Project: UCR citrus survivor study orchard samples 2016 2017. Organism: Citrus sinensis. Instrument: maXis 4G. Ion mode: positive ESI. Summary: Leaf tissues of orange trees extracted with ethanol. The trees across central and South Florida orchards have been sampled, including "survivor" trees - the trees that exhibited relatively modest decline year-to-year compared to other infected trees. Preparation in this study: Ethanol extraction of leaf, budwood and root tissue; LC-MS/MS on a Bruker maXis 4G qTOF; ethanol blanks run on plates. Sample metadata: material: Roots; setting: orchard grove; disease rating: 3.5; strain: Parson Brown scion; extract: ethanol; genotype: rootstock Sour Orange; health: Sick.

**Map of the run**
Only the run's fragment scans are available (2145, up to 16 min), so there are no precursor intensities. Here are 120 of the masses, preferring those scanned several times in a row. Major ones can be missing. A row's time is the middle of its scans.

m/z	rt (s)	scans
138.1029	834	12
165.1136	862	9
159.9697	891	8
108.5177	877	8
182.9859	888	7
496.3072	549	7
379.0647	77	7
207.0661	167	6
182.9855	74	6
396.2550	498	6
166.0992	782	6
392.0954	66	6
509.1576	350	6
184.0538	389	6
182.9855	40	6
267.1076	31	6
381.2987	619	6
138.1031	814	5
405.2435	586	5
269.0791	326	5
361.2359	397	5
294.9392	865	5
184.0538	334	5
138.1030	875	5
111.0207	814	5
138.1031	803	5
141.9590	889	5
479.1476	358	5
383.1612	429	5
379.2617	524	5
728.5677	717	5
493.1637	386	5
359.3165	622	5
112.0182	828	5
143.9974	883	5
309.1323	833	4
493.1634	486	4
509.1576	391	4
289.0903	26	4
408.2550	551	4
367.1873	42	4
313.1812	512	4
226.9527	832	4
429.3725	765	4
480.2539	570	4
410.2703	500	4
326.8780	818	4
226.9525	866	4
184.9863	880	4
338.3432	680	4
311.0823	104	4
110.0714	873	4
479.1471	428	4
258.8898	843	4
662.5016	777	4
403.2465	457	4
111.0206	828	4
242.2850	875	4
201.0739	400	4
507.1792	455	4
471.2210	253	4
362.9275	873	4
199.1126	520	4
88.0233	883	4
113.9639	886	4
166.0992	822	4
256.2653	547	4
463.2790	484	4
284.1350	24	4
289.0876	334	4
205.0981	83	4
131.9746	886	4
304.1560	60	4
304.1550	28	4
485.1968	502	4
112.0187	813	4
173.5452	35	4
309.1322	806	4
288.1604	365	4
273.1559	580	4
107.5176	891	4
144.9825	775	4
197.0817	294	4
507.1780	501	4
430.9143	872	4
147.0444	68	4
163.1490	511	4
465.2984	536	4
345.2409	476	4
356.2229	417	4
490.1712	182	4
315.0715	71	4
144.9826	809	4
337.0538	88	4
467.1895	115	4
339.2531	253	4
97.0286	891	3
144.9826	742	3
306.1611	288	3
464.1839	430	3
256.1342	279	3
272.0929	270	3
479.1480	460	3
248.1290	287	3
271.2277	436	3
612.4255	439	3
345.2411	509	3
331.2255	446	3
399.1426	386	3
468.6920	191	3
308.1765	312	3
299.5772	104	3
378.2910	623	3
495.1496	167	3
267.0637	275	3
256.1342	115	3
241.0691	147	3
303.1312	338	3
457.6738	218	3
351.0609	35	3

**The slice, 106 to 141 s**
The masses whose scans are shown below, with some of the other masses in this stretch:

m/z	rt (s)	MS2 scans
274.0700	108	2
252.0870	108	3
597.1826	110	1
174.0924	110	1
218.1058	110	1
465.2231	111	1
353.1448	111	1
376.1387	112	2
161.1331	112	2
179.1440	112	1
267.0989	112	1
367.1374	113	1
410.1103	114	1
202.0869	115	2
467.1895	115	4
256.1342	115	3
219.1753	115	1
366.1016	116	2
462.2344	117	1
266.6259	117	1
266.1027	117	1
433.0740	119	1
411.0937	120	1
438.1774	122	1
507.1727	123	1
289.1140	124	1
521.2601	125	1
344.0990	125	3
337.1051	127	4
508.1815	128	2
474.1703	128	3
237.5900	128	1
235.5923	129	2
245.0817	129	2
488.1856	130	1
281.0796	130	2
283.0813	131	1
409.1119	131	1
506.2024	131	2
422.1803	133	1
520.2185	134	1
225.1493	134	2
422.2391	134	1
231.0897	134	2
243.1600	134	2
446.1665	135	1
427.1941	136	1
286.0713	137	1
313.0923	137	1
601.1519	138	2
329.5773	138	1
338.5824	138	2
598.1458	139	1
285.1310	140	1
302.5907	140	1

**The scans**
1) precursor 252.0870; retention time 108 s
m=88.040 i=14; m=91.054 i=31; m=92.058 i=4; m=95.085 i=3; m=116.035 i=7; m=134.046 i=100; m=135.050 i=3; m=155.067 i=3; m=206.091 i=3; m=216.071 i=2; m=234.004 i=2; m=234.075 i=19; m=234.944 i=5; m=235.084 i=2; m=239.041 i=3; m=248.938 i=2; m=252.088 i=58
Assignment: [M+H]+ of C12H13NO5, probably Phenylacetylaspartic acid, O=C(O)CC(NC(=O)Cc1ccccc1)C(=O)O. Likely class: Carboxylic acids and derivatives.
Fragment ions: 88.040: C3H6NO2+ loss of C9H8O3; 91.054: C7H7+ benzyl/tropylium; 116.035: C4H6NO3+ loss of C8H8O2; 134.046: C4H8NO4+ loss of C8H6O; 234.075: C12H12NO4+ loss of H2O; 252.088: C12H14NO5+ precursor
Structure candidates for C12H13NO5 [M+H]+, most likely first: Phenylacetylaspartic acid, O=C(O)CC(NC(=O)Cc1ccccc1)C(=O)O: 90%; none of these: 10%

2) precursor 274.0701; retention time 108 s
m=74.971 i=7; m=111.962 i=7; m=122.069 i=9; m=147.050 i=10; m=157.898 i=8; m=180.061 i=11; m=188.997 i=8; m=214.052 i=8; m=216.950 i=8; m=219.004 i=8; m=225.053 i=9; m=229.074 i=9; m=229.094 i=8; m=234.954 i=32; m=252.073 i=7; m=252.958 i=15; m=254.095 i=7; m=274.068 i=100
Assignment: Appears at about the same time as scan 1, and together they fit one molecule, C12H13NO5, as [M+H]+ there and [M+Na]+ here. That would make the ion C12H13NNaO5+.

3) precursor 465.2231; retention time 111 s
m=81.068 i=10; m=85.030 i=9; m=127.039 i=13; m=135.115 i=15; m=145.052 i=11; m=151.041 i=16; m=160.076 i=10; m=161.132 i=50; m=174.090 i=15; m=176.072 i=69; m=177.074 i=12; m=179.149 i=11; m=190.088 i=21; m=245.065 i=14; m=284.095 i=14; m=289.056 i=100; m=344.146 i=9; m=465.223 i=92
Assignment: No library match. Formula: undetermined. By mass alone: 85.030 C4H5O2+.

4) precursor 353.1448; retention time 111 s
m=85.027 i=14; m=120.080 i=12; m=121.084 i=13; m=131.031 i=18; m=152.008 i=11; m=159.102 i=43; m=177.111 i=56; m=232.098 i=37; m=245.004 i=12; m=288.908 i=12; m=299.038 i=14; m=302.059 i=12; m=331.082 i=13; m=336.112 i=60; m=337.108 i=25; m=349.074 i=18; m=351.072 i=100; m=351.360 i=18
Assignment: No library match. Formula: undetermined. Precursor loses C6H8O6 to 177.111.

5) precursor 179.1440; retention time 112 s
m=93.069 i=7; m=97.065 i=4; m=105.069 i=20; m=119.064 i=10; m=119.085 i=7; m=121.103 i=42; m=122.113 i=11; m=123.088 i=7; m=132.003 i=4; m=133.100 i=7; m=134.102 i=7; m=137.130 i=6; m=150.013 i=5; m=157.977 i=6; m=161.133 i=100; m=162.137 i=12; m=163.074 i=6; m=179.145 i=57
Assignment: Ion C12H19O+, likely [M+H]+ of C12H18O; structure open.
Fragment ions: 93.069: C7H9+ loss of C5H10O; 97.065: C6H9O+ loss of C6H10; 119.085: C9H11+ loss of C3H8O; 121.103: C9H13+ loss of C3H6O; 161.133: C12H17+ loss of H2O; 179.145: C12H19O+ precursor
Structure candidates for C12H18O [M+H]+, most likely first: 1-(3,5,5-trimethylcyclohex-2-en-1-ylidene)propan-2-one, CC(=O)C=C1C=C(C)CC(C)(C)C1: 13%; Bicyclo[4.3.0]nonan-2-one, 8-isopropylidene-, CC(C)=C1CC2CCCC(=O)C2C1: 4%; 1-(4,7,7-trimethyl-3-bicyclo[4.1.0]hept-4-enyl)ethanone, CC(=O)C1CC2C(C=C1C)C2(C)C: 4%; none of these: 79%

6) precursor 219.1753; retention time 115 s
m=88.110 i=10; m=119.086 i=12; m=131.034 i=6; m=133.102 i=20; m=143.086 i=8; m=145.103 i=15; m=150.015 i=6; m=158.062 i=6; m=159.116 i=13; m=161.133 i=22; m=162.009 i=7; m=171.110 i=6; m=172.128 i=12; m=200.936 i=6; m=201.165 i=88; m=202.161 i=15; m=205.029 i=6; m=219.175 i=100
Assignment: Ion formula probably C15H23O+.
Fragment ions: 119.086: C9H11+ loss of C6H12O; 133.102: C10H13+ loss of C5H10O; 145.103: C11H13+ loss of C4H10O; 159.116: C12H15+ loss of C3H8O; 161.133: C12H17+ loss of C3H6O; 201.165: C15H21+ loss of H2O; 219.175: C15H23O+ precursor

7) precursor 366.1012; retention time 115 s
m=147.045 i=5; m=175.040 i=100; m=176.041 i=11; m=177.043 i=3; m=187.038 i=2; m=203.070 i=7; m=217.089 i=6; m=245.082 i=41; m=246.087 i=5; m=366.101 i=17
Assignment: Ion formula probably C17H20NO6S+.
Fragment ions: 147.045: C9H7O2+; 175.040: C10H7O3+ loss of C7H13NO3S; 203.070: C12H11O3+ loss of C5H9NO3S; 245.082: C14H13O4+ loss of C3H7NO2S; 366.101: C17H20NO6S+ precursor

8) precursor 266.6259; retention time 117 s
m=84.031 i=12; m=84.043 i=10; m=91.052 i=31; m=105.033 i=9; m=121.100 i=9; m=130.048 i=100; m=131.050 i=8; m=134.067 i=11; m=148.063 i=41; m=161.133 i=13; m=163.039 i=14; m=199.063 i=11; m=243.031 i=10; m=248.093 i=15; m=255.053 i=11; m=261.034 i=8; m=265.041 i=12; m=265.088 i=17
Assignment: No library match. Formula: undetermined.

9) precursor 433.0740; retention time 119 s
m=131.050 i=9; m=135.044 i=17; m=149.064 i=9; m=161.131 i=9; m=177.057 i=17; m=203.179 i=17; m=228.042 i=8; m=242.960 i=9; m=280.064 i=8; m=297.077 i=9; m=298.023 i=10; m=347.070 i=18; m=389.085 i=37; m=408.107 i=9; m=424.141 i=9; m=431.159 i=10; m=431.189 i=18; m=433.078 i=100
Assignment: Ion formula probably C18H18NaO11+. This ion alone may not settle the call.

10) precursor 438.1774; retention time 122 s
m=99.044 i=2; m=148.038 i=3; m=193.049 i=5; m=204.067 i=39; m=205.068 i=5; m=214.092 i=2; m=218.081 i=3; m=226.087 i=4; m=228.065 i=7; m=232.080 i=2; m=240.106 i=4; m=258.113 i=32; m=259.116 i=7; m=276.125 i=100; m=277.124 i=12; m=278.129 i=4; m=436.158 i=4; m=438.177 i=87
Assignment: Ion C21H28NO9+, likely [M+H]+ of C21H27NO9; structure open. Likely class: Quinolines and derivatives.
Fragment ions: 193.049: C10H9O4+; 204.067: C11H10NO3+; 228.065: C13H10NO3+; 258.113: C15H16NO3+ loss of C6H12O6; 276.125: C15H18NO4+ loss of C6H10O5; 277.124: C19H17O2+; 438.177: C21H28NO9+ precursor

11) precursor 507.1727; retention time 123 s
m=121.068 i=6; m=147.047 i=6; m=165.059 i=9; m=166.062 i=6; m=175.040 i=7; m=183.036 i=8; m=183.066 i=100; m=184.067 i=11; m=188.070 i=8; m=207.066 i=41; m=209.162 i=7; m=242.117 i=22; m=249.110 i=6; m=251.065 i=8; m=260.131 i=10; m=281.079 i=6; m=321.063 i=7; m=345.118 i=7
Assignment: Ion formula probably C21H31O14+. A better scan would help confirm this.
Fragment ions: 175.040: C10H7O3+; 183.066: C9H11O4+; 207.066: C11H11O4+; 345.118: C15H21O9+ loss of C6H10O5

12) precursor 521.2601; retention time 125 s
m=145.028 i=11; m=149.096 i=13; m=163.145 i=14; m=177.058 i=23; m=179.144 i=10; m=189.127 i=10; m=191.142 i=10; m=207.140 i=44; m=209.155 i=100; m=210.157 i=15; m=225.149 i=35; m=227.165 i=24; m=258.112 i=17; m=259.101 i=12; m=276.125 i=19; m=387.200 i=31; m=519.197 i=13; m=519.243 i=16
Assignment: Ion formula probably C24H41O12+.
Fragment ions: 145.028: C9H5O2+; 149.096: C10H13O+; 179.144: C12H19O+; 189.127: C13H17O+; 207.140: C13H19O2+; 209.155: C13H21O2+; 225.149: C13H21O3+; 227.165: C13H23O3+; 259.101: C8H19O9+; 387.200: C19H31O8+ loss of C5H10O4
Structure candidates for C24H40O12 [M+H]+, most likely first: CC1=CC(=O)CC(C)(C)C1(O)CCC(C)OC1OC(COC2OC(CO)C(O)C2O)C(O)C(O)C1O: 19%; CC(C=CC1(O)C(C)CC(=O)CC1(C)C)OC1OC(COC2OCC(O)C(O)C2O)C(O)C(O)C1O: 16%; 7,8-Dihydrovomifoliol 9-[apiosyl-(1->6)-glucoside], CC1=CC(=O)CC(C)(C)C1(O)CCC(C)OC1OC(COC2OCC(O)(CO)C2O)C(O)C(O)C1O: 6%; CC(C=CC12OC1(C)CC(O)CC2(C)C)OC1OC(COC2OCC(O)(CO)C2O)C(O)C(O)C1O: 3%; none of these: 56%

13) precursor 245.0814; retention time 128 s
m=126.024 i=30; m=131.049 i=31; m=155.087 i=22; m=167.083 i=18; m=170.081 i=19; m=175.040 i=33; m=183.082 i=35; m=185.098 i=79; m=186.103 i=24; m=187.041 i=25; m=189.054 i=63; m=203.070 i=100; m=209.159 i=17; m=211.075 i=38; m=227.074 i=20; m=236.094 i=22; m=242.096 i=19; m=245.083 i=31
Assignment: The ion is C14H13O4+.

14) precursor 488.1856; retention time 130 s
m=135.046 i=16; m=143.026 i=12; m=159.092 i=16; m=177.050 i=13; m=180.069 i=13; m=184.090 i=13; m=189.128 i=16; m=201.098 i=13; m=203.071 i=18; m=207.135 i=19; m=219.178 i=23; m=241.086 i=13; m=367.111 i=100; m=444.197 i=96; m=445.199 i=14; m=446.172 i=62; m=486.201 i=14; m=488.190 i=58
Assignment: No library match. Tentative formulas, best first: C24H30N3O6S+, score 0.11. Precursor loses CO2 to 444.197.

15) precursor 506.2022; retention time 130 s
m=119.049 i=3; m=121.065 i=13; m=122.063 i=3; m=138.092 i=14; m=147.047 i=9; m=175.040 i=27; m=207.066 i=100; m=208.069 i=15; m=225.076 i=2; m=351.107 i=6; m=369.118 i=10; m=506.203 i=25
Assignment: Ion C25H32NO10+, likely [M+H]+ of C25H31NO10; structure open.
Fragment ions: 121.065: C8H9O+; 138.092: C8H12NO+; 175.040: C10H7O3+; 207.066: C11H11O4+; 351.107: C17H19O8+ loss of C8H13NO2; 369.118: C17H21O9+ loss of C8H11NO; 506.203: C25H32NO10+ precursor
Structure candidates for C25H31NO10 [M+H]+, most likely first: COc1cc(C=CC(=O)OCC2OC(Oc3ccc(CCN)cc3)C(O)C(O)C2O)cc(OC)c1O (in silico): 19%; none of these: 81%

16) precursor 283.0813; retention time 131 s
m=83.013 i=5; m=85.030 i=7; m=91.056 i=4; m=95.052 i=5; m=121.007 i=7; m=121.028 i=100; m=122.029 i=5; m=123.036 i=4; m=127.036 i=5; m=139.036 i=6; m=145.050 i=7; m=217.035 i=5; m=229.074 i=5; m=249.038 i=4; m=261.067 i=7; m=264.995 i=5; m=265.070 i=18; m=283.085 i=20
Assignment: The ion is C13H15O7+.
Fragment ions: 83.013: C4H3O2+; 85.030: C4H5O2+ loss of C9H10O5; 91.056: C7H7+ loss of C6H8O7; 121.028: C7H5O2+ loss of C6H10O5; 145.050: C6H9O4+ loss of C7H6O3; 217.035: C8H9O7+ loss of C5H6; 249.038: C12H9O6+; 265.070: C13H13O6+ loss of H2O; 283.085: C13H15O7+ precursor

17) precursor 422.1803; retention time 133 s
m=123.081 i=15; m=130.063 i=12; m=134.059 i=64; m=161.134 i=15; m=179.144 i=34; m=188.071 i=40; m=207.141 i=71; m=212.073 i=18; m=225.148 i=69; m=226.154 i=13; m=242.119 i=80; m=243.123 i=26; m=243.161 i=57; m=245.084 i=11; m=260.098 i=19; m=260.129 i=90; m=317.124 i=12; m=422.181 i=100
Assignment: Ion C21H28NO8+, likely [M+H]+ of C21H27NO8; structure open. Likely class: Quinolines and derivatives. A better scan would help confirm this.
Fragment ions: 123.081: C8H11O+; 134.059: C8H8NO+; 179.144: C12H19O+; 188.071: C11H10NO2+; 212.073: C13H10NO2+; 225.148: C13H21O3+ loss of C8H7NO5; 242.119: C15H16NO2+ loss of C6H12O6; 243.161: C13H23O4+ loss of C8H5NO4; 260.129: C15H18NO3+ loss of C6H10O5; 317.124: C14H21O8+ loss of C7H7N; 422.181: C21H28NO8+ precursor
Structure candidates for C21H27NO8 [M+H]+, most likely first: COc1c2c(nc3ccccc13)OC(C)(C)C(OC1OC(CO)C(O)C(O)C1O)C2 (in silico): 11%; none of these: 89%

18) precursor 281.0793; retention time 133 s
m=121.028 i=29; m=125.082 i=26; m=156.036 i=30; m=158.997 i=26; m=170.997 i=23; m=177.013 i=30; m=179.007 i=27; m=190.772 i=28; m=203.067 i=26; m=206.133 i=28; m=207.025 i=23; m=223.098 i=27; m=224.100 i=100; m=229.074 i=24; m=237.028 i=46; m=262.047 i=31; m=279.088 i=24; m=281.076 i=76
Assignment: Ion formula probably C15H14NaO4+. This ion alone may not settle the call.

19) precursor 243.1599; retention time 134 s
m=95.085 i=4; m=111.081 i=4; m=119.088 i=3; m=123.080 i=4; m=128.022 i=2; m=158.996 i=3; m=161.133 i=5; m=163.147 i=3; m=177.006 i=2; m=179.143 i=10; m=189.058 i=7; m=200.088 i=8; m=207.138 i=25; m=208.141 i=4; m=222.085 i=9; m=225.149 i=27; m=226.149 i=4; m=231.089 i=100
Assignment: Ion C13H23O4+, likely [M+H]+ of C13H22O4; structure open. Much of the strong signal is not assigned to this ion.

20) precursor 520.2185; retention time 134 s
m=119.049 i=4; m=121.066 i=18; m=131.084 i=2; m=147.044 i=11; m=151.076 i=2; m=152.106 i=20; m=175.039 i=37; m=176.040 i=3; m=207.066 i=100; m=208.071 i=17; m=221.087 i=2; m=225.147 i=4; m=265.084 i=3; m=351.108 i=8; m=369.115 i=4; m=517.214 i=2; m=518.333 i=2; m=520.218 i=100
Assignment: Ion C26H34NO10+, likely [M+H]+ of C26H33NO10; structure open. Likely class: Cinnamic acids and derivatives.
Fragment ions: 119.049: C8H7O+; 121.066: C8H9O+; 147.044: C9H7O2+; 152.106: C9H14NO+; 175.039: C10H7O3+; 207.066: C11H11O4+; 351.108: C17H19O8+ loss of C9H15NO2; 520.218: C26H34NO10+ precursor
Structure candidates for C26H33NO10 [M+H]+, most likely first: CNCCc1ccc(OC2OC(COC(=O)C=Cc3cc(OC)c(O)c(OC)c3)C(O)C(O)C2O)cc1 (in silico): 21%; none of these: 79%

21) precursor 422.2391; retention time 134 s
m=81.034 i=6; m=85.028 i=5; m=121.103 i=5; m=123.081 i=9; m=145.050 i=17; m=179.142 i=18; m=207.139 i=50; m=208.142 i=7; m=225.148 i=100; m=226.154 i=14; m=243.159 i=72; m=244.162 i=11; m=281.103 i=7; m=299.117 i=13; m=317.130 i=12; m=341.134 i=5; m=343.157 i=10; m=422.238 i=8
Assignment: Ion C19H36NO9+, likely [M+NH4]+ of C19H32O9; structure open.
Fragment ions: 81.034: C5H5O+; 85.028: C4H5O2+; 123.081: C8H11O+; 145.050: C6H9O4+; 207.139: C13H19O2+; 225.148: C13H21O3+ loss of C6H15NO6; 243.159: C13H23O4+ loss of C6H13NO5; 422.238: C19H36NO9+ precursor

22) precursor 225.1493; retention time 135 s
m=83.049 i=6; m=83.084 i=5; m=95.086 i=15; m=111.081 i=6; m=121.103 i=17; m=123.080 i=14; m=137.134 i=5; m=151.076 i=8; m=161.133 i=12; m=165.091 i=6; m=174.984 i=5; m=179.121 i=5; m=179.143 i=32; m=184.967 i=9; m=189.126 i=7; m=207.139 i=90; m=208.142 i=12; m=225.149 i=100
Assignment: Comes out with scan 19, and together they fit one molecule, C13H22O4, as [M+H]+ there and [M+H-H2O]+ here. So this ion is probably C13H21O3+.
Fragment ions: 83.049: C5H7O+ loss of C8H14O2; 95.086: C7H11+ loss of C6H10O3; 111.081: C7H11O+ loss of C6H10O2; 121.103: C9H13+ loss of C4H8O3; 123.080: C8H11O+ loss of C5H10O2; 137.134: C10H17+ loss of C3H4O3; 151.076: C9H11O2+ loss of C4H10O; 161.133: C12H17+ loss of CH2O2 + H2O; 165.091: C10H13O2+ loss of C3H8O; 179.143: C12H19O+ loss of CH2O2; 189.126: C13H17O+ loss of 2 H2O; 207.139: C13H19O2+ loss of H2O; 225.149: C13H21O3+ precursor

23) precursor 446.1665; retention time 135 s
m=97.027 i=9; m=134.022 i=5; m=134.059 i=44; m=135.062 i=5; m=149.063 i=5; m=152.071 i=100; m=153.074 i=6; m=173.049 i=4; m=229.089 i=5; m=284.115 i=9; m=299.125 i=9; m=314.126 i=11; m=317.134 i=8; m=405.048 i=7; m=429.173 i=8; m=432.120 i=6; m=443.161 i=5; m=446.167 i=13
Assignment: Ion C19H28NO11+, likely [M+H]+ of C19H27NO11; structure open.
Fragment ions: 97.027: C5H5O2+; 134.059: C8H8NO+; 152.071: C8H10NO2+; 284.115: C13H18NO6+ loss of C6H10O5; 314.126: C14H20NO7+ loss of C5H8O4; 446.167: C19H28NO11+ precursor
Structure candidates for C19H27NO11 [M+H]+, most likely first: Lucuminamide, NC(=O)C(OC1OC(COC2OCC(O)C(O)C2O)C(O)C(O)C1O)c1ccccc1: 29%; none of these: 71%

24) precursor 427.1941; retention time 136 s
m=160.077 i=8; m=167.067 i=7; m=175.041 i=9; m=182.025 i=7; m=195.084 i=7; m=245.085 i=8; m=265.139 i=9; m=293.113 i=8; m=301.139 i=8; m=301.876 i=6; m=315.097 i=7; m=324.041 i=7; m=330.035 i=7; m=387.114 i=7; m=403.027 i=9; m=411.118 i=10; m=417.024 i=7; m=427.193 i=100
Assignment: Appears at about the same time as scan 21, and the two masses fit one molecule, C19H32O9, as [M+NH4]+ there and [M+Na]+ here. That would make the ion C19H32NaO9+.

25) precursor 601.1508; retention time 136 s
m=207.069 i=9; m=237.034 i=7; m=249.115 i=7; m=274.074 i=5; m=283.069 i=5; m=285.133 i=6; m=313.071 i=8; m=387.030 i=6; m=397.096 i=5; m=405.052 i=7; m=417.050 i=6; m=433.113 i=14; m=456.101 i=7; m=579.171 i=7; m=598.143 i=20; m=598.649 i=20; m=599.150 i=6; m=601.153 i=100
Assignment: Ion formula probably C27H30NaO14+.

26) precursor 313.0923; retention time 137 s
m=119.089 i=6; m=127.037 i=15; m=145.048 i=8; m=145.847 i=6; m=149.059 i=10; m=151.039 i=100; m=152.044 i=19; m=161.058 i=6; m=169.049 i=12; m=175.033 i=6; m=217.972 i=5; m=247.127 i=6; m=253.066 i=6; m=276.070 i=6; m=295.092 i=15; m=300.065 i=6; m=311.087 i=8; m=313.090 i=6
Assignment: Ion C14H17O8+, likely [M+H]+ of C14H16O8; structure open. A better scan would help confirm this.
Fragment ions: 149.059: C9H9O2+ loss of C5H8O6; 151.039: C8H7O3+ loss of C6H10O5; 169.049: C8H9O4+ loss of C6H8O4

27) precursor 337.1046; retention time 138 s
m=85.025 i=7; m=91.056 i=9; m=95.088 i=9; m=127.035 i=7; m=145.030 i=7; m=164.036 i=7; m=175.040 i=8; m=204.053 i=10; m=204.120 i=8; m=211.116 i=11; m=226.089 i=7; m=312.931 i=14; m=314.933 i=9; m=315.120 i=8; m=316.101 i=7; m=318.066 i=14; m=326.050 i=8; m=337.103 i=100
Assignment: Ion formula probably C18H18NaO5+.

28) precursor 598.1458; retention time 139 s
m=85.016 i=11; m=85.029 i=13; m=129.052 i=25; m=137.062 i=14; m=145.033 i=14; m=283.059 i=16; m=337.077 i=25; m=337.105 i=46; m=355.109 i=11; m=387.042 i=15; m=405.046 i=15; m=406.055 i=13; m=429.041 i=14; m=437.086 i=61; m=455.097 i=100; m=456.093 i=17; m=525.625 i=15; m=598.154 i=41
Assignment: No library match. Formula: undetermined. By mass alone: 85.029 C4H5O2+.

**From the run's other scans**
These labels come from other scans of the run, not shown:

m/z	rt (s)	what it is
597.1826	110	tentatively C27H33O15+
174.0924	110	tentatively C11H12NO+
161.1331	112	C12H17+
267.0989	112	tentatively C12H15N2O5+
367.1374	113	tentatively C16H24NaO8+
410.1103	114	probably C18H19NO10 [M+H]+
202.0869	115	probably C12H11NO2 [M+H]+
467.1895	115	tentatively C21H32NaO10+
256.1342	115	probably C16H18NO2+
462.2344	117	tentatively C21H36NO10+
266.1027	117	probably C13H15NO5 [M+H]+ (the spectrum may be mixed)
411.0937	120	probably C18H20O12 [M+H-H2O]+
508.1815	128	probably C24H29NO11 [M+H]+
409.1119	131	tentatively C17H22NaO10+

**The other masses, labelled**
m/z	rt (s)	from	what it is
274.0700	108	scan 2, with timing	probably [M+Na]+ of the molecule that gives 252.0870 (likely Phenylacetylaspartic acid)
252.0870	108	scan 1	likely Phenylacetylaspartic acid, C12H13NO5 [M+H]+
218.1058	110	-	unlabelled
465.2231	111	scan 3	unlabelled
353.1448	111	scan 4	unlabelled
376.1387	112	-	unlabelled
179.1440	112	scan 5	probably C12H18O [M+H]+
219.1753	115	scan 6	tentatively C15H23O+
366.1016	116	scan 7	tentatively C17H20NO6S+
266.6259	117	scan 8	unlabelled
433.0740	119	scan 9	tentatively C18H18NaO11+
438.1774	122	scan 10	probably C21H27NO9 [M+H]+
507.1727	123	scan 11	tentatively C21H31O14+
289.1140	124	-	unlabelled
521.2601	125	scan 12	tentatively C24H41O12+
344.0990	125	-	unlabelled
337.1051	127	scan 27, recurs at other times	tentatively C18H18NaO5+ (perhaps background, or a peak's tail)
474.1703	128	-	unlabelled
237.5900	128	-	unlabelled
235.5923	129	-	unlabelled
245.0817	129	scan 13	probably C14H13O4+
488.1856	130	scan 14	unlabelled
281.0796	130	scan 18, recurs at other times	tentatively C15H14NaO4+ (perhaps background, or a peak's tail)
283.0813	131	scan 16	C13H15O7+
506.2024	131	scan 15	probably C25H31NO10 [M+H]+
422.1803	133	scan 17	probably C21H27NO8 [M+H]+
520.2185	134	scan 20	probably C26H33NO10 [M+H]+
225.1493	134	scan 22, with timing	probably [M+H-H2O]+ of the molecule that gives 243.1600 (C13H22O4)
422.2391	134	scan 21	probably C19H32O9 [M+NH4]+
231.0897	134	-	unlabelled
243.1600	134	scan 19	probably C13H22O4 [M+H]+ (the spectrum may be mixed)
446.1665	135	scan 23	probably C19H27NO11 [M+H]+
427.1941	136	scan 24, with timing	probably [M+Na]+ of the molecule that gives 422.2391 (C19H32O9)
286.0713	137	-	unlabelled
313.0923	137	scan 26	probably C14H16O8 [M+H]+
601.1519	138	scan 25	tentatively C27H30NaO14+
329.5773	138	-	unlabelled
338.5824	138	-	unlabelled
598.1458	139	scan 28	unlabelled
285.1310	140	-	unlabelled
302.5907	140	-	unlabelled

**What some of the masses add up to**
- At 108 s, 2 masses probably come from one molecule, likely Phenylacetylaspartic acid (C12H13NO5): 252.0870 [M+H]+ and 274.0700 [M+Na]+.
- At 134 s, 2 masses probably come from one molecule, C19H32O9: 422.2391 [M+NH4]+ and 427.1941 [M+Na]+.
- At 134 s, 2 masses probably come from one molecule, C13H22O4: 243.1600 [M+H]+ and 225.1493 [M+H-H2O]+.